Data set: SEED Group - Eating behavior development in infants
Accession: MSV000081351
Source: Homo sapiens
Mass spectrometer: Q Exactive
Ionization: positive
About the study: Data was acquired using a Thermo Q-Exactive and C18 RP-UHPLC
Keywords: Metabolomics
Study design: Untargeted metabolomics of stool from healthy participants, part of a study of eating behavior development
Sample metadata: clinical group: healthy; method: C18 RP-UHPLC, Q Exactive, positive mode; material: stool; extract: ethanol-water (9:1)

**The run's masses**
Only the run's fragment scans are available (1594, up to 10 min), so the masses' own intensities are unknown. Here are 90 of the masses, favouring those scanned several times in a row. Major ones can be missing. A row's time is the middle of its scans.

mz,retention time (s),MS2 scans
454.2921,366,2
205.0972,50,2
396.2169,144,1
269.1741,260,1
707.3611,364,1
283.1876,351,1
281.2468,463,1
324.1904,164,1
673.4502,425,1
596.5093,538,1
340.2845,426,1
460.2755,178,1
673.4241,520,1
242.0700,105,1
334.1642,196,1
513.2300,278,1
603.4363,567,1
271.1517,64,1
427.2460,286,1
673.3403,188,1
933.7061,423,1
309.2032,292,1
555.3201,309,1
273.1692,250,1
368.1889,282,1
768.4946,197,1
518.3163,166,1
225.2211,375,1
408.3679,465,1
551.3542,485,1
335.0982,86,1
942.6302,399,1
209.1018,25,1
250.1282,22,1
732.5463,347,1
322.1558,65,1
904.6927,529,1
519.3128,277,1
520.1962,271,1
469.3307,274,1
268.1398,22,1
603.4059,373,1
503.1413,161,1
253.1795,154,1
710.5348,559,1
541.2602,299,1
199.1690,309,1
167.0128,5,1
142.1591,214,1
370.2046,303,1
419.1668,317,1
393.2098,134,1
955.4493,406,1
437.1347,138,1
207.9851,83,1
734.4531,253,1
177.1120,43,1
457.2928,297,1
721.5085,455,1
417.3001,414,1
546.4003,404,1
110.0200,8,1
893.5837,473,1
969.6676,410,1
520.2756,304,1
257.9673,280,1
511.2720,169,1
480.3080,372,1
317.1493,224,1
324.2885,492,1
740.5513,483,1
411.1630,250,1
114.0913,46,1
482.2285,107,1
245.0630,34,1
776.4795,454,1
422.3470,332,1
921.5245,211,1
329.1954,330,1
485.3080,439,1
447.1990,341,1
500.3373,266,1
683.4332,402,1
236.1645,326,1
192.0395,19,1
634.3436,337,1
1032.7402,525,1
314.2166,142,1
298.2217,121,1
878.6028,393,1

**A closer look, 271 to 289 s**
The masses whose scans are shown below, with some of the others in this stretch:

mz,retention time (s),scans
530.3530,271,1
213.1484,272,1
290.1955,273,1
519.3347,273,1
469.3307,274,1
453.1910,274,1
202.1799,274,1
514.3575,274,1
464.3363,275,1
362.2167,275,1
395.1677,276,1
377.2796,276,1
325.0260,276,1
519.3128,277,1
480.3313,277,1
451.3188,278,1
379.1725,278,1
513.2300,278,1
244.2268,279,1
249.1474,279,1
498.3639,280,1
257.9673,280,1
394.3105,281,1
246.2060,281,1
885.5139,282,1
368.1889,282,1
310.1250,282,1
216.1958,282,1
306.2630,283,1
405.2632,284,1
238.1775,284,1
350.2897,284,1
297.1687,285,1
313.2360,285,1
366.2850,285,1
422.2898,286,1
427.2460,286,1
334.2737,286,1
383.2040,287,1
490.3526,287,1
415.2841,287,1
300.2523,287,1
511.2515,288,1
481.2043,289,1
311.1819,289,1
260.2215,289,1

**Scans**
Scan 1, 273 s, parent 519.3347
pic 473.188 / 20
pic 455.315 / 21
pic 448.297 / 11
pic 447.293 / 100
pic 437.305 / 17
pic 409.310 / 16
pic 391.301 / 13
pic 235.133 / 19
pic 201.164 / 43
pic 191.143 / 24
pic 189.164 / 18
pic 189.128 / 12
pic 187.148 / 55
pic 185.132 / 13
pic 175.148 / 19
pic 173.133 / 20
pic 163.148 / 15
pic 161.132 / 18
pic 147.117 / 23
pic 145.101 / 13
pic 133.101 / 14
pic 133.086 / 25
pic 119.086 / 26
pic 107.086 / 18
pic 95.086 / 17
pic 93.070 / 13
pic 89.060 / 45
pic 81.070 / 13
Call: Low-mass fragments fit 173.133 C13H17+, 163.148 C12H19+, 161.132 C12H17+, 147.117 C11H15+, 145.101 C11H13+, 119.086 C9H11+, 107.086 C8H11+, 95.086 C7H11+, 93.070 C7H9+, 89.060 C4H9O2+, 81.070 C6H9+. Possible markers: 89.060 (polyethylene glycol unit).

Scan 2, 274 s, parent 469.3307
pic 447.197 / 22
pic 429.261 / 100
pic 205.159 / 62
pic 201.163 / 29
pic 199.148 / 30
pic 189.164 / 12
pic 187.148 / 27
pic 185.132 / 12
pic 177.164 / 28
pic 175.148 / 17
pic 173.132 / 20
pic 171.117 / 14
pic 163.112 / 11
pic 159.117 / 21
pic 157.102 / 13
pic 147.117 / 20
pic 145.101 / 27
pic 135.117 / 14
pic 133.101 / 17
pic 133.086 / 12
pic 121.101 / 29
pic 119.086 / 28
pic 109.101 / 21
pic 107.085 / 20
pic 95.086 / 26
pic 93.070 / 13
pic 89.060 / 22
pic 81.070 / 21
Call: Composition C30H45O4+; not identified further. (p = 1.00). Likely class: Prenol lipids.
Peak formulas, by exact mass:
81.070 C6H9+
93.070 C7H9+
95.086 C7H11+
107.085 C8H11+
109.101 C8H13+
119.086 C9H11+
121.101 C9H13+
135.117 C10H15+
145.101 C11H13+
147.117 C11H15+
157.102 C12H13+
159.117 C12H15+
163.112 C11H15O+
171.117 C13H15+
173.132 C13H17+
175.148 C13H19+
177.164 C13H21+
185.132 C14H17+
187.148 C14H19+
189.164 C14H21+
199.148 C15H19+
201.163 C15H21+
205.159 C14H21O+

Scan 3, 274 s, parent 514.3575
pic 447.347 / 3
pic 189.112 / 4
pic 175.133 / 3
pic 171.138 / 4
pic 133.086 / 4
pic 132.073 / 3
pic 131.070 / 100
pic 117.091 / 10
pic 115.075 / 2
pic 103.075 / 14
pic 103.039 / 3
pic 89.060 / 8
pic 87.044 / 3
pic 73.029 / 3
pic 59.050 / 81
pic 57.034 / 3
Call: Ion C24H52NO10+, likely [M+NH4]+ of C24H48O10; structure open. (p = 0.97).
Candidates for C24H48O10 [M+NH4]+, with the chance of each:
0.16 CC(O)COC(C)COC(C)COC(C)COC(C)COC(C)COC(C)COC(C)C(=O)O (in silico)
0.08 CC(O)COC(C)COC(C)COC(C)C(=O)OC(C)COC(C)COC(C)COC(C)CO
0.04 CC(O)COC(C)COC(C)COC(C)COC(C)COC(C)COC(C)COCCC(=O)O
0.72 other
Peak formulas, by exact mass:
59.050 C3H7O+
89.060 C4H9O2+
103.075 C5H11O2+
117.091 C6H13O2+
131.070 C6H11O3+

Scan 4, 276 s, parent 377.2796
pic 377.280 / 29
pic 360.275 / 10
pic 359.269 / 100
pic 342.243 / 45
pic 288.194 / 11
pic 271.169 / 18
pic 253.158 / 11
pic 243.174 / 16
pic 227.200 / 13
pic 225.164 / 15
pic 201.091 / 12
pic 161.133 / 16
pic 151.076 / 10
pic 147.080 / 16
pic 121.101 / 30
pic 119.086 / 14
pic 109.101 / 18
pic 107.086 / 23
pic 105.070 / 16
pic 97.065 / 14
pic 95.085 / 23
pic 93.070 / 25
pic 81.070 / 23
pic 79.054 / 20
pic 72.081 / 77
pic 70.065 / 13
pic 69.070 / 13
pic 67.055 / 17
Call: Ion C22H37N2O3+, likely [M+H]+ of C22H36N2O3; structure open. (p = 0.93).
Peak formulas, by exact mass:
67.055 C5H7+
69.070 C5H9+
70.065 C4H8N+
72.081 C4H10N+
79.054 C6H7+
81.070 C6H9+
93.070 C7H9+
95.085 C7H11+
97.065 C6H9O+
105.070 C8H9+
107.086 C8H11+
109.101 C8H13+
119.086 C9H11+
121.101 C9H13+
147.080 C10H11O+
151.076 C9H11O2+
161.133 C12H17+
201.091 C13H13O2+
227.200 C14H27O2+
243.174 C17H23O+
288.194 C18H26NO2+ (C4H11NO lost)
342.243 C22H32NO2+ (H2O + NH3 lost)
359.269 C22H35N2O2+ (H2O lost)
377.280 precursor

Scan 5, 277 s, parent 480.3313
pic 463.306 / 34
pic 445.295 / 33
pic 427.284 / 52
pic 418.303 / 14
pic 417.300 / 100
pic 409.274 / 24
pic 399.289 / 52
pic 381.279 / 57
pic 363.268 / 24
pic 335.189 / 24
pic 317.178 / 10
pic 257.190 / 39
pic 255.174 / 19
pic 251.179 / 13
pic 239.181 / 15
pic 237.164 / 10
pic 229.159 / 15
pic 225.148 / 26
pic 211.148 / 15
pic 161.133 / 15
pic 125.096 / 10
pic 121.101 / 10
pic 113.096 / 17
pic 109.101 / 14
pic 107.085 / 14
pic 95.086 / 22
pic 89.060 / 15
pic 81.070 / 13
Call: Composition C27H46NO6+; not identified further. (p = 1.00).
Peak formulas, by exact mass:
81.070 C6H9+
95.086 C7H11+
107.085 C8H11+
109.101 C8H13+
113.096 C7H13O+
121.101 C9H13+
125.096 C8H13O+
161.133 C12H17+
211.148 C16H19+
225.148 C13H21O3+
229.159 C16H21O+
237.164 C18H21+
251.179 C19H23+
255.174 C18H23O+
257.190 C18H25O+
363.268 C26H35O+
381.279 C26H37O2+
399.289 C26H39O3+
409.274 C27H37O3+
417.300 C26H41O4+ (CH5NO2 lost)
427.284 C27H39O4+ (2 H2O + NH3 lost)
445.295 C27H41O5+ (H2O + NH3 lost)
463.306 C27H43O6+ (NH3 lost)

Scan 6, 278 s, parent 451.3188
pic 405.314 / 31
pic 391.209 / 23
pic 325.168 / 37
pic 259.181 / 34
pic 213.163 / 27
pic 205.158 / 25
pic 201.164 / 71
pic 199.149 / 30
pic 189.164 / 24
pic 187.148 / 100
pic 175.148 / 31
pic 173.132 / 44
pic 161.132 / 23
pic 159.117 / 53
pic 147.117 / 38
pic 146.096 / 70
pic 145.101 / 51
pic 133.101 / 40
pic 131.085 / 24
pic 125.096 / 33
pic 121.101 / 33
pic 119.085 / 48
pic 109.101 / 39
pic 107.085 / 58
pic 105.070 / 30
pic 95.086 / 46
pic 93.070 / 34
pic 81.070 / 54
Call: Ion formula probably C30H43O3+. This ion alone may not settle the call. (p = 0.83).
Peak formulas, by exact mass:
81.070 C6H9+
93.070 C7H9+
95.086 C7H11+
105.070 C8H9+
107.085 C8H11+
109.101 C8H13+
119.085 C9H11+
121.101 C9H13+
125.096 C8H13O+
131.085 C10H11+
145.101 C11H13+
147.117 C11H15+
159.117 C12H15+
161.132 C12H17+
173.132 C13H17+
175.148 C13H19+
187.148 C14H19+
189.164 C14H21+
199.149 C15H19+
201.164 C15H21+
205.158 C14H21O+
213.163 C16H21+
405.314 C29H41O+ (CH2O2 lost)

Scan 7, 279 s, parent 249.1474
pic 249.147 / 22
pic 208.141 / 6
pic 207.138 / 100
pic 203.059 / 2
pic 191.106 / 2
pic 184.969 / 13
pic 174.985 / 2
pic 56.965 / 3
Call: Ion formula probably C15H21O3+. (p = 0.88).
Peak formulas, by exact mass:
207.138 C13H19O2+ (C2H2O lost)
249.147 precursor

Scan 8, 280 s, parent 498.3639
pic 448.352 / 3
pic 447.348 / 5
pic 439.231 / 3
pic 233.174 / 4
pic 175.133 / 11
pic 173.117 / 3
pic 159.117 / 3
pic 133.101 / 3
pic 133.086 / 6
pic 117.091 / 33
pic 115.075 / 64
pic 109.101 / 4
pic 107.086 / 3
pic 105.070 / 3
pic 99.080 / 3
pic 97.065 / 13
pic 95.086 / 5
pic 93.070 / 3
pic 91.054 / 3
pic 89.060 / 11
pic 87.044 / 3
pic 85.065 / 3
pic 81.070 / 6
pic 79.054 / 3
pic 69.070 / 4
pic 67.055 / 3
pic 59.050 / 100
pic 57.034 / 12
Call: Ion C24H52NO9+, likely [M+NH4]+ of C24H48O9; structure open. (p = 0.81).
Peak formulas, by exact mass:
57.034 C3H5O+
59.050 C3H7O+
69.070 C5H9+
81.070 C6H9+
89.060 C4H9O2+
95.086 C7H11+
97.065 C6H9O+
115.075 C6H11O2+
117.091 C6H13O2+
175.133 C9H19O3+

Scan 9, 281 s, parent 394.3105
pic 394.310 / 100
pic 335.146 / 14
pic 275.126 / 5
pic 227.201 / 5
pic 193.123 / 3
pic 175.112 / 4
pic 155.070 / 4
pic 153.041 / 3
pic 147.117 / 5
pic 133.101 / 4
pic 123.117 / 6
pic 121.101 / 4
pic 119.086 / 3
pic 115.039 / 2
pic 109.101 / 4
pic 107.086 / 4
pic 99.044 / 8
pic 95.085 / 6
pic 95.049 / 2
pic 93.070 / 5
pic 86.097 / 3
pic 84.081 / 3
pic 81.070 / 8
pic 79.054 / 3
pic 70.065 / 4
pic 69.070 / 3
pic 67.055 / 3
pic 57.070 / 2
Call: Low-mass fragments fit 147.117 C11H15+, 123.117 C9H15+, 121.101 C9H13+, 119.086 C9H11+, 115.039 C5H7O3+, 109.101 C8H13+, 107.086 C8H11+, 95.085 C7H11+, 93.070 C7H9+, 86.097 C5H12N+, 84.081 C5H10N+, 81.070 C6H9+, 79.054 C6H7+, 70.065 C4H8N+, 69.070 C5H9+, 67.055 C5H7+, 57.070 C4H9+. Possible markers: 86.097 (leucine or isoleucine immonium), 84.081 (lysine or pipecolate immonium), 70.065 (proline immonium).

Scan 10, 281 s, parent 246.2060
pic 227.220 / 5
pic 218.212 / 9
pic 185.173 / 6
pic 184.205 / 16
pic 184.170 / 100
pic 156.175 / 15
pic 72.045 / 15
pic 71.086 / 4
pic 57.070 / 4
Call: Composition C13H28NO3+; not identified further. (p = 0.99).
Peak formulas, by exact mass:
57.070 C4H9+
72.045 C3H6NO+
156.175 C10H22N+ (C3H6O3 lost)
184.170 C11H22NO+ (C2H6O2 lost)
184.205 C12H26N+ (CH2O3 lost)
218.212 C12H28NO2+ (CO lost)

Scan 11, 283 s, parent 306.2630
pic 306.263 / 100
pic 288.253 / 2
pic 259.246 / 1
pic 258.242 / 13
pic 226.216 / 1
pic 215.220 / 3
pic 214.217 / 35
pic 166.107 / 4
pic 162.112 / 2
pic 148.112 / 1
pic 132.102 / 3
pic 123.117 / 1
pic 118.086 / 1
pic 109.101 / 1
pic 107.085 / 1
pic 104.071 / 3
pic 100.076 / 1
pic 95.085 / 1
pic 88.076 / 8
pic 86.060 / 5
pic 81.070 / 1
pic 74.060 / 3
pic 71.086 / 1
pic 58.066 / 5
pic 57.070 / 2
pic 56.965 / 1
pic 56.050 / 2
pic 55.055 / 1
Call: Ion formula probably C16H36NO4+. (p = 0.89).
Peak formulas, by exact mass:
56.050 C3H6N+
57.070 C4H9+
58.066 C3H8N+
74.060 C3H8NO+
86.060 C4H8NO+
88.076 C4H10NO+
104.071 C4H10NO2+
132.102 C6H14NO2+
162.112 C7H16NO3+
166.107 C6H16NO4+
214.217 C13H28NO+ (C3H8O3 lost)
258.242 C15H32NO2+ (CH4O2 lost)
288.253 C16H34NO3+ (H2O lost)
306.263 precursor

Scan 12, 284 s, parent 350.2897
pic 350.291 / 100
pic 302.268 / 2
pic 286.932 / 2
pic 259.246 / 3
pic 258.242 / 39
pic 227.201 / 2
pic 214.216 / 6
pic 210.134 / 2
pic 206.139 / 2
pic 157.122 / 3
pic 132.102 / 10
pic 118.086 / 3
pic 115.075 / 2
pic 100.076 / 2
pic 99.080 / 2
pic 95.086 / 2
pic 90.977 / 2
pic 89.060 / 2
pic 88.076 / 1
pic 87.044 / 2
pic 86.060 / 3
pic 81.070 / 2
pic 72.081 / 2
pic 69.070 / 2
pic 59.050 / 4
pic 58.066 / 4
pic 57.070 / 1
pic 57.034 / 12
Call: Ion formula probably C18H40NO5+. (p = 0.88).
Peak formulas, by exact mass:
57.034 C3H5O+
58.066 C3H8N+
59.050 C3H7O+
72.081 C4H10N+
81.070 C6H9+
86.060 C4H8NO+
87.044 C4H7O2+
95.086 C7H11+
99.080 C6H11O+
100.076 C5H10NO+
115.075 C6H11O2+
118.086 C5H12NO2+
132.102 C6H14NO2+
157.122 C9H17O2+
206.139 C9H20NO4+
210.134 C8H20NO5+
214.216 C13H28NO+
258.242 C15H32NO2+ (C3H8O3 lost)
302.268 C17H36NO3+ (CH4O2 lost)
350.291 precursor

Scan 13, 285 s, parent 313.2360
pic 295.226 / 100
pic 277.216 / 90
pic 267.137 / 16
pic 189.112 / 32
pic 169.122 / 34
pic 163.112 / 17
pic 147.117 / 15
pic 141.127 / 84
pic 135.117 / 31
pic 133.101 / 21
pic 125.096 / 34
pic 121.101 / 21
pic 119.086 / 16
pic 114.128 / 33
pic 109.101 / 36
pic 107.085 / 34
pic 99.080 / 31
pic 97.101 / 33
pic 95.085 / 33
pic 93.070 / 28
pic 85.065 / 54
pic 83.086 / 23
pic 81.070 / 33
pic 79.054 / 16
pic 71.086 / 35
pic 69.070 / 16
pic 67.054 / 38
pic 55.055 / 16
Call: Composition C18H33O4+; not identified further. (p = 1.00).
Peak formulas, by exact mass:
55.055 C4H7+
67.054 C5H7+
69.070 C5H9+
71.086 C5H11+
79.054 C6H7+
81.070 C6H9+
83.086 C6H11+
85.065 C5H9O+
93.070 C7H9+
95.085 C7H11+
97.101 C7H13+
99.080 C6H11O+
107.085 C8H11+
109.101 C8H13+
119.086 C9H11+
121.101 C9H13+
125.096 C8H13O+
135.117 C10H15+
141.127 C9H17O+
147.117 C11H15+
163.112 C11H15O+
169.122 C10H17O2+
189.112 C9H17O4+
277.216 C18H29O2+ (2 H2O lost)
295.226 C18H31O3+ (H2O lost)

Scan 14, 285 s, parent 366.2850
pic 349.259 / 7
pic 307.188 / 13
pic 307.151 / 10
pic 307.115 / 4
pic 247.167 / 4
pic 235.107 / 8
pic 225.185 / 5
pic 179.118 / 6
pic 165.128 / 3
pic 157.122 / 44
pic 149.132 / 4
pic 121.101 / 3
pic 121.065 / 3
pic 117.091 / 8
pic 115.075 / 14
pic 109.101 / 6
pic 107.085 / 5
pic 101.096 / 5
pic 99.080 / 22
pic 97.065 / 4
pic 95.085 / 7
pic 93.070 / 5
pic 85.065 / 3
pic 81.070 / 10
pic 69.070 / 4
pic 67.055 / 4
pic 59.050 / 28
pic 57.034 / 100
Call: Ion C18H40NO6+, likely [M+NH4]+ of C18H36O6; structure open. (p = 0.90).
Candidates for C18H36O6 [M+NH4]+, with the chance of each:
0.08 1,5,9,13,17,21-hexaoxacyclotetracosane, C1COCCCOCCCOCCCOCCCOCCCOC1
0.06 CC1COC(C)COC(C)COC(C)COC(C)COC(C)CO1
0.04 C=CCOCC(C)OCC(C)OCC(C)OCC(C)OCC(C)O
0.82 other
Peak formulas, by exact mass:
57.034 C3H5O+
59.050 C3H7O+
81.070 C6H9+
93.070 C7H9+
95.085 C7H11+
99.080 C6H11O+
101.096 C6H13O+
107.085 C8H11+
109.101 C8H13+
115.075 C6H11O2+
117.091 C6H13O2+
149.132 C11H17+
157.122 C9H17O2+
349.259 C18H37O6+ (NH3 lost)

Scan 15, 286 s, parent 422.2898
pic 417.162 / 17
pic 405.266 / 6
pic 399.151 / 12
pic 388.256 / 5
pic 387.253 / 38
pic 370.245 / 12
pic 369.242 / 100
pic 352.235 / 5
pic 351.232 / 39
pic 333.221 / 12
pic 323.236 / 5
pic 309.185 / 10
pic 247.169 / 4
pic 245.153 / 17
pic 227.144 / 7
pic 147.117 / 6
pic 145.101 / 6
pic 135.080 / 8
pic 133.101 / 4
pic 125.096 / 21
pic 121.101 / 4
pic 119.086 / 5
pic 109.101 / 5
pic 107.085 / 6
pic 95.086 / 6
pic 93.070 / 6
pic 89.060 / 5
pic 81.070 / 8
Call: Ion C24H40NO5+, likely [M+NH4]+ of C24H36O5; structure open. (p = 0.97). Likely class: Steroids and steroid derivatives.
Peak formulas, by exact mass:
81.070 C6H9+
93.070 C7H9+
95.086 C7H11+
107.085 C8H11+
109.101 C8H13+
119.086 C9H11+
121.101 C9H13+
125.096 C8H13O+
135.080 C9H11O+
145.101 C11H13+
147.117 C11H15+
227.144 C16H19O+
245.153 C16H21O2+
247.169 C16H23O2+
309.185 C21H25O2+
323.236 C23H31O+
333.221 C24H29O+
351.232 C24H31O2+
369.242 C24H33O3+ (2 H2O + NH3 lost)
387.253 C24H35O4+ (H2O + NH3 lost)

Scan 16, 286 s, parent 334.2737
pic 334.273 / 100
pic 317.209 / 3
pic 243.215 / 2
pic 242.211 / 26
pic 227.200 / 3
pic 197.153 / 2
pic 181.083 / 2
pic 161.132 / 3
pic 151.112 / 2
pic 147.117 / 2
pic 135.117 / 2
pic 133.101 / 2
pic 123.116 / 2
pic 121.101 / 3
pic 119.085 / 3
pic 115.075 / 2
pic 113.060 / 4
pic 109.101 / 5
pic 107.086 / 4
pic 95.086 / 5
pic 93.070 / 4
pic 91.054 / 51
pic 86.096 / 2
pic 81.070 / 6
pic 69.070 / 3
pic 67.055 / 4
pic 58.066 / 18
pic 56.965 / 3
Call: Ion C21H36NO2+, likely [M]+ of C21H36NO2; structure open. (p = 0.90).
Candidates for C21H36NO2 [M]+, with the chance of each:
0.22 C[N+](C)(CCCCCCCCCCCC(=O)O)Cc1ccccc1 (in silico)
0.78 other
Peak formulas, by exact mass:
58.066 C3H8N+
67.055 C5H7+
69.070 C5H9+
81.070 C6H9+
91.054 C7H7+
93.070 C7H9+
95.086 C7H11+
107.086 C8H11+
109.101 C8H13+
113.060 C6H9O2+
119.085 C9H11+
121.101 C9H13+
123.116 C9H15+
135.117 C10H15+
147.117 C11H15+
161.132 C12H17+
227.200 C14H27O2+
242.211 C14H28NO2+ (C7H8 lost)
334.273 precursor

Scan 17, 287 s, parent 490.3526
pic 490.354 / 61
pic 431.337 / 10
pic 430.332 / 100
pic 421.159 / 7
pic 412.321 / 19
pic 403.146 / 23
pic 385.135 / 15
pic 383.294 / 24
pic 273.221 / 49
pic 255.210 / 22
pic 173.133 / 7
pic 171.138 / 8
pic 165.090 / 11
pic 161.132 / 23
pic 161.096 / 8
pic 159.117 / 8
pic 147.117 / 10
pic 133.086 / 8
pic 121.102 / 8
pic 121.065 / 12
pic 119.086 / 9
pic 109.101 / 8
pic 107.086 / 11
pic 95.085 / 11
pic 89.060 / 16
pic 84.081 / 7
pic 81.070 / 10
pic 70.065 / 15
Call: Composition C29H48NO5+; not identified further. (p = 1.00). Likely class: Steroids and steroid derivatives.
Peak formulas, by exact mass:
70.065 C4H8N+
81.070 C6H9+
84.081 C5H10N+
95.085 C7H11+
107.086 C8H11+
109.101 C8H13+
119.086 C9H11+
121.065 C8H9O+
121.102 C9H13+
147.117 C11H15+
159.117 C12H15+
161.096 C11H13O+
161.132 C12H17+
165.090 C10H13O2+
171.138 C10H19O2+
173.133 C13H17+
255.210 C19H27+
273.221 C19H29O+
383.294 C26H39O2+
412.321 C27H42NO2+ (C2H6O3 lost)
430.332 C27H44NO3+ (C2H4O2 lost)
490.354 precursor

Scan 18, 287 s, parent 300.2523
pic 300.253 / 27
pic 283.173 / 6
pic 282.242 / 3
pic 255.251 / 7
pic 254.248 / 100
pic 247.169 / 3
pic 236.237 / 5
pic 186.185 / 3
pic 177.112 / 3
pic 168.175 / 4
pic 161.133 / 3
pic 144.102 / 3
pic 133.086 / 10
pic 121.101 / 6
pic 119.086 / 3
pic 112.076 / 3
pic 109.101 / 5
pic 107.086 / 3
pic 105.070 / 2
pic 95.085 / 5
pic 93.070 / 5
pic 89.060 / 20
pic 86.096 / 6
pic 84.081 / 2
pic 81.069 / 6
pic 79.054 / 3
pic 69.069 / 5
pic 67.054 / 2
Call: Ion C17H34NO3+, likely [M+H]+ of C17H33NO3; structure open. (p = 0.90).
Candidates for C17H33NO3 [M+H]+, with the chance of each:
0.11 CCCCCCCCCC(=O)CNC(C(=O)O)C(C)CC (in silico)
0.89 other
Peak formulas, by exact mass:
69.069 C5H9+
81.069 C6H9+
86.096 C5H12N+
93.070 C7H9+
95.085 C7H11+
109.101 C8H13+
121.101 C9H13+
168.175 C11H22N+
236.237 C16H30N+ (CH2O2 + H2O lost)
254.248 C16H32NO+ (CH2O2 lost)
300.253 precursor

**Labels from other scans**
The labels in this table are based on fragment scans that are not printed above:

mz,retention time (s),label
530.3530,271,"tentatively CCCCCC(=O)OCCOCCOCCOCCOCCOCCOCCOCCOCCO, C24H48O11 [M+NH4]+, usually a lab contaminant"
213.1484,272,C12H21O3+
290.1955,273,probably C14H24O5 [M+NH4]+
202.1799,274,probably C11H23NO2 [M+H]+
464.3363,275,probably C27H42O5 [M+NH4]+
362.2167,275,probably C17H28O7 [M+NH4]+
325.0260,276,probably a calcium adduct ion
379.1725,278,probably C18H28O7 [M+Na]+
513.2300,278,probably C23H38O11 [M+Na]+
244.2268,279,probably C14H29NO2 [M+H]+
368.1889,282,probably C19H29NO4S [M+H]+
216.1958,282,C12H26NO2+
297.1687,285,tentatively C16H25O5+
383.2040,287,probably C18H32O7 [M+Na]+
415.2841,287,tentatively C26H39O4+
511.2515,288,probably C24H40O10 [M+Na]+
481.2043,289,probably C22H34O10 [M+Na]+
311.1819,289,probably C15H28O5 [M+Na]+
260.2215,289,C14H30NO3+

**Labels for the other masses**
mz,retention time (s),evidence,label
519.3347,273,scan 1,unassigned
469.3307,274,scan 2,C30H45O4+
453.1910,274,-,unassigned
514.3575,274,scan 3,probably C24H48O10 [M+NH4]+
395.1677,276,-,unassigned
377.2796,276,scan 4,probably C22H36N2O3 [M+H]+
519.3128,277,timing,probably [M+Na]+ of the molecule that gives 514.3575 (C24H48O10)
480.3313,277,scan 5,C27H46NO6+
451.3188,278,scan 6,tentatively C30H43O3+
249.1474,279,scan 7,tentatively C15H21O3+
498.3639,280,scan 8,probably C24H48O9 [M+NH4]+
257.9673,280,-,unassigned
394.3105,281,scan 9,unassigned
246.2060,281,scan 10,C13H28NO3+
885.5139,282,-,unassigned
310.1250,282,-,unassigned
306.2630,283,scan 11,tentatively C16H36NO4+
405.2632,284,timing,probably [M+H]+ of the molecule that gives 422.2898 (C24H36O5)
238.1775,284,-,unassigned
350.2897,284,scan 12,tentatively C18H40NO5+
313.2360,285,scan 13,C18H33O4+
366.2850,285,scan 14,probably C18H36O6 [M+NH4]+
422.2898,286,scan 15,probably C24H36O5 [M+NH4]+
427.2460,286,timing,probably [M+Na]+ of the molecule that gives 422.2898 (C24H36O5)
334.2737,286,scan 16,probably C21H36NO2 [M]+
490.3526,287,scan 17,C29H48NO5+
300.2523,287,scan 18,probably C17H33NO3 [M+H]+

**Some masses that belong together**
- At 274 s, 2 masses probably come from one molecule, C24H48O10: 514.3575 [M+NH4]+ and 519.3128 [M+Na]+.
- At 286 s, 3 masses probably come from one molecule, C24H36O5: 422.2898 [M+NH4]+, 405.2632 [M+H]+ and 427.2460 [M+Na]+.